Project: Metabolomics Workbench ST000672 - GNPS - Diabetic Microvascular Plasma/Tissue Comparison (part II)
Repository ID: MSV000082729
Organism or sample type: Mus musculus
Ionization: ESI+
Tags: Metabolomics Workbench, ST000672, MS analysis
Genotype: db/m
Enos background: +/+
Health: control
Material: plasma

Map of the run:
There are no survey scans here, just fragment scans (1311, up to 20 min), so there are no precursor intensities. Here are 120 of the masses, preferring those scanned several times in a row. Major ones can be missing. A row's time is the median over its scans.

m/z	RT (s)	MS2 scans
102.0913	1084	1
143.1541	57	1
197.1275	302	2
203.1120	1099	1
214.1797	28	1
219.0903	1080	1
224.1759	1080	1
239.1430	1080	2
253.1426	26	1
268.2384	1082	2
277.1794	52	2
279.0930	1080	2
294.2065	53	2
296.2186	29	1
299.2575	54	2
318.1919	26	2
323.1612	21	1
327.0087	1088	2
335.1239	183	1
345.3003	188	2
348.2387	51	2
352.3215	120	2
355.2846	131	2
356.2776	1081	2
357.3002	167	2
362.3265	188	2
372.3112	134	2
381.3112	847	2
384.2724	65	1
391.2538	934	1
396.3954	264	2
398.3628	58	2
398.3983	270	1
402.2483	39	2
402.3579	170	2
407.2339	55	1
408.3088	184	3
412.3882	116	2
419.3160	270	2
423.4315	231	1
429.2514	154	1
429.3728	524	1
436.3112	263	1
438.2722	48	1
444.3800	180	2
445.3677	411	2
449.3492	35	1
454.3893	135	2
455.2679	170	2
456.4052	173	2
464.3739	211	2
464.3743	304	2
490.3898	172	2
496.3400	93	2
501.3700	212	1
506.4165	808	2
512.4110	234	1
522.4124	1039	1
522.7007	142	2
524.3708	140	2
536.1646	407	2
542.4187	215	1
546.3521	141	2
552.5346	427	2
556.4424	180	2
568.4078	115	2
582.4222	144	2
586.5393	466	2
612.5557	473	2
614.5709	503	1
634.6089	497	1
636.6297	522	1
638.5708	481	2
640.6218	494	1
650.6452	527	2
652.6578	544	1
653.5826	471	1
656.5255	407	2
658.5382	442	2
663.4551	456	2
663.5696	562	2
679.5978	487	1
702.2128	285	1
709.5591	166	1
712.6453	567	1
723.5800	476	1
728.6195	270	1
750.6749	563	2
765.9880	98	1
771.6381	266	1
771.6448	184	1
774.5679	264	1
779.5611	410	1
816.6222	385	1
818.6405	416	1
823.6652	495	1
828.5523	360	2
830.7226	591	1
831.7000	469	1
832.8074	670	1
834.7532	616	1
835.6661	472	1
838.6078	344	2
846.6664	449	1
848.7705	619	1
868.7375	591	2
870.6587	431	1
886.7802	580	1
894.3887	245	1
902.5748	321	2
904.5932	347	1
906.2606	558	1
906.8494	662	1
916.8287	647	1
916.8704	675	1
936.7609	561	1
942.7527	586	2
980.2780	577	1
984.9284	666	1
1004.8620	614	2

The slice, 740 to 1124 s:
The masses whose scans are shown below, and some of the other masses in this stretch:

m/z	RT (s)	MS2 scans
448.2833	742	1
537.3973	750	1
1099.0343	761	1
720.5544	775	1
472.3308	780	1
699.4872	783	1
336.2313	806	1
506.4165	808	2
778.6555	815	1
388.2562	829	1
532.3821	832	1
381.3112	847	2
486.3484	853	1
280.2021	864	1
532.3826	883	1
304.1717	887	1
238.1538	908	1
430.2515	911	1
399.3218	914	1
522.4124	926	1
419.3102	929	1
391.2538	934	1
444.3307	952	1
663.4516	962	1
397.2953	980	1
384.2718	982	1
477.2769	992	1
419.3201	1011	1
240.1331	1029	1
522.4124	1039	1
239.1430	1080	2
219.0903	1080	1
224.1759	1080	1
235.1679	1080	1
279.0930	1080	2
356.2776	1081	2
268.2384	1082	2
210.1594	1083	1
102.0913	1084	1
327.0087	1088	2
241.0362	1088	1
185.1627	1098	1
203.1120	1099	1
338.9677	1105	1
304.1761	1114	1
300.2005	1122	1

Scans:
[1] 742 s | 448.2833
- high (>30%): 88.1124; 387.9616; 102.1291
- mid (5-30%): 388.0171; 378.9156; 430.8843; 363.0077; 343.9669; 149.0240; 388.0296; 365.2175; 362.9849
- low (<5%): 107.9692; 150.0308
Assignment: By mass alone: 102.1291 C6H16N+, 88.1124 C5H14N+. No confident formula. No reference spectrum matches.

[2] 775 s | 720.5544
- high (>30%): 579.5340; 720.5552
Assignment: Best ion formula, uncertain: C39H79NO8P+. Likely class: Glycerophospholipids.
Peak assignments:
- 720.5552 C39H79NO8P+ (precursor)
- 579.5340 C37H71O4+

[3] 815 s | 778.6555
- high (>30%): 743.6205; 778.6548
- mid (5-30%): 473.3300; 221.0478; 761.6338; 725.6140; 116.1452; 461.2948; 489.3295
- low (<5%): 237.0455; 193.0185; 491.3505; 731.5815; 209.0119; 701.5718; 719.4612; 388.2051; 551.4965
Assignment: Neutral losses: NH3 to 761.6338, H2O + NH3 to 743.6205. No confident formula. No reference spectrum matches.

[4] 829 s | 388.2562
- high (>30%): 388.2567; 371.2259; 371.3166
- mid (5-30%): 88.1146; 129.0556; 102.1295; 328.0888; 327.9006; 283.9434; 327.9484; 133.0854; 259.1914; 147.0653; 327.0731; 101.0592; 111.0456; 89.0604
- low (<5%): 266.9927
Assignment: Best ion formula, uncertain: C16H38NO9+.

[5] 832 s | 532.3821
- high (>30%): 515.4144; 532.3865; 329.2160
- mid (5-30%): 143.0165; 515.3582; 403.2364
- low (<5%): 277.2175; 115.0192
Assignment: Best ion formula, uncertain: C28H54NO8+. Much of the strong signal is not assigned to this ion.

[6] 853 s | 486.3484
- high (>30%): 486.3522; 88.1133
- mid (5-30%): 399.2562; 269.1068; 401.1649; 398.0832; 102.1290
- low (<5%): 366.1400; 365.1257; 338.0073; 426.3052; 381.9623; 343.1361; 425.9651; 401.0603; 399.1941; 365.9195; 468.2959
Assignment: By mass alone: 102.1290 C6H16N+, 88.1133 C5H14N+. No confident formula. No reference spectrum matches.

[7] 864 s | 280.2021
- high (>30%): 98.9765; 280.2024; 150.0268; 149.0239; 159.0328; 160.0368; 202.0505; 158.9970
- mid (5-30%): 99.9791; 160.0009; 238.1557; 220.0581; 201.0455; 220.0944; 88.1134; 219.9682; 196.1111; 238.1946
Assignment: Neutral losses: C3H6 to 238.1557. By mass alone: 88.1134 C5H14N+. No confident formula. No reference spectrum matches.

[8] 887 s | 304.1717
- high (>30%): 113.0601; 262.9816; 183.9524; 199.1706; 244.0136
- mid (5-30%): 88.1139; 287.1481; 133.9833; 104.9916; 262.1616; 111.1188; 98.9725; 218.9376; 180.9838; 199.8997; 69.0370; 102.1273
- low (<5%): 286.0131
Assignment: Neutral losses: C2H2O to 262.1616. By mass alone: 102.1273 C6H16N+. No confident formula. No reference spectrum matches.

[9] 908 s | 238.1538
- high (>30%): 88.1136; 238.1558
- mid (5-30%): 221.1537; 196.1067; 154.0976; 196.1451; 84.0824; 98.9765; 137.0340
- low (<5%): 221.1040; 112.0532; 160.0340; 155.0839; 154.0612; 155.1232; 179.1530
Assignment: Neutral losses: C3H6 to 196.1067. By mass alone: 154.0976 C7H12N3O+. No confident formula. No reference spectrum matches.

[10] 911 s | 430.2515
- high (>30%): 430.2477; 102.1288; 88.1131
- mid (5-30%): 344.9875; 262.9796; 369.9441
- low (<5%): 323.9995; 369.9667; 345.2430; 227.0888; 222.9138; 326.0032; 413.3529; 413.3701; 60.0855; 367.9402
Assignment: By mass alone: 102.1288 C6H16N+, 88.1131 C5H14N+. No confident formula. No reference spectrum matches.

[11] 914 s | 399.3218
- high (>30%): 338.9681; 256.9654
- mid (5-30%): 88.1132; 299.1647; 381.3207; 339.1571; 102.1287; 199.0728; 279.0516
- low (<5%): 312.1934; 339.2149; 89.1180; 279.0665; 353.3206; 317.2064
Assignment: By mass alone: 102.1287 C6H16N+, 88.1132 C5H14N+. No confident formula. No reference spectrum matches.

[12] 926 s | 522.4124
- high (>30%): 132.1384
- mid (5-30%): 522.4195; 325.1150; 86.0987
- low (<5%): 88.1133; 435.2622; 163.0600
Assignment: By mass alone: 132.1384 C7H18NO+. Tentative formulas, best first: C31H56NO5+, score 0.31. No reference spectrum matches.

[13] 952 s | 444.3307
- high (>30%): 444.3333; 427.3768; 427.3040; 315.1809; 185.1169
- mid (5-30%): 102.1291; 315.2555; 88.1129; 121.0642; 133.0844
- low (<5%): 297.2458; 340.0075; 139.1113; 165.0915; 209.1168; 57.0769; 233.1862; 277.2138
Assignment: Neutral losses: NH3 to 427.3040. By mass alone: 102.1291 C6H16N+, 88.1129 C5H14N+. No confident formula. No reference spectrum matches.

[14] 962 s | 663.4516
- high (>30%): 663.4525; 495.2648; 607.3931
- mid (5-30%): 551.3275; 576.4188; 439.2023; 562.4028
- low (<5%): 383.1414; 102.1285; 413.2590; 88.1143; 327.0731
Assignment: Level 3: C42H63O4P | [M+H]+ | Tris(2,4-di-tert-butylphenyl)phosphate or isomer | CC(C)(C)c1ccc(OP(=O)(Oc2ccc(C(C)(C)C)cc2C(C)(C)C)Oc2ccc(C(C)(C)C)cc2C(C)(C)C)c(C(C)(C)C)c1. Compound class: Organic acids and derivatives > Organic phosphoric acids and derivatives.
Peak assignments:
- 663.4525 C42H64O4P+ (precursor)
- 607.3931 C38H56O4P+ (C4H8 lost)
- 551.3275 C34H48O4P+
- 495.2648 C30H40O4P+
- 439.2023 C26H32O4P+
- 383.1414 C22H24O4P+

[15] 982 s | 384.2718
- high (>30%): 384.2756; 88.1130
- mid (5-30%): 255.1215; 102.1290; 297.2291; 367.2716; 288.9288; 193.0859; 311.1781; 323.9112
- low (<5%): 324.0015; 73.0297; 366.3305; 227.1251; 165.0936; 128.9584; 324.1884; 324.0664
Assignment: By mass alone: 102.1290 C6H16N+, 88.1130 C5H14N+, 73.0297 C3H5O2+. No confident formula. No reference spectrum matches.

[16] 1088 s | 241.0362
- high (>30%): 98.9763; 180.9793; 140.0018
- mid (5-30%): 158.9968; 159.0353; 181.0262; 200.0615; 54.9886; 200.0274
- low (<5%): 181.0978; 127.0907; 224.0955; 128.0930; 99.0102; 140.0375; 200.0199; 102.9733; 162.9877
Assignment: Reads as metal adduct ion.

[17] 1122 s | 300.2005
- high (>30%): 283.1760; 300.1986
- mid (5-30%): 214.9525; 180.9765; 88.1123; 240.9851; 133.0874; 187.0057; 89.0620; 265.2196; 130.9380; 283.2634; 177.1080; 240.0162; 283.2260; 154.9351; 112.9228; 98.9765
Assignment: Neutral losses: NH3 to 283.1760. By mass alone: 88.1123 C5H14N+. No confident formula. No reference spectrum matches.

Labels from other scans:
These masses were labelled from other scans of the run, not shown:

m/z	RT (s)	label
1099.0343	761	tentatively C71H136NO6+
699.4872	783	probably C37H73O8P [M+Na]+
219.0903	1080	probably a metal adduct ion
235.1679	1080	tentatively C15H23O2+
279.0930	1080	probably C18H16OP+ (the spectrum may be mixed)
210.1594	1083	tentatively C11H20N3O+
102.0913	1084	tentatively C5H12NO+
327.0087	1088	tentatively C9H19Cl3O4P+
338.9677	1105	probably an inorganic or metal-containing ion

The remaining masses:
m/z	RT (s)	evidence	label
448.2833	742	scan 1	unassigned
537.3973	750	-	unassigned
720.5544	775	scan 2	tentatively C39H79NO8P+
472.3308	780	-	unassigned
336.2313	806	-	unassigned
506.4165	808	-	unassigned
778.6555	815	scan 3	unassigned
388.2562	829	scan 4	tentatively C16H38NO9+
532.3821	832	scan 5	tentatively C28H54NO8+ (the spectrum may be mixed)
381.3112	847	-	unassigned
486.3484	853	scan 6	unassigned
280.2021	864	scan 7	unassigned
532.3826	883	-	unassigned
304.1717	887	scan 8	unassigned
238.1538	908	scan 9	unassigned
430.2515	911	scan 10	unassigned
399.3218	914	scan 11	unassigned
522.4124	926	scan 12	unassigned
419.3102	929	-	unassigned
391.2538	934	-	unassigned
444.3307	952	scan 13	unassigned
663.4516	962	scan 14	tentatively Tris(2,4-di-tert-butylphenyl)phosphate or an isomer, C42H63O4P [M+H]+, usually a lab contaminant
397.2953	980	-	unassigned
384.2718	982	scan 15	unassigned
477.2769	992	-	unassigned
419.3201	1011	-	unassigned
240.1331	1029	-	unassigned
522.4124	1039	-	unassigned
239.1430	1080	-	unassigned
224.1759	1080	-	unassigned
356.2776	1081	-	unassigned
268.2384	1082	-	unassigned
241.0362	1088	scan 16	probably a metal adduct ion
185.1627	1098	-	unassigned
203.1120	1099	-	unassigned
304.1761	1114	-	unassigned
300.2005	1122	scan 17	unassigned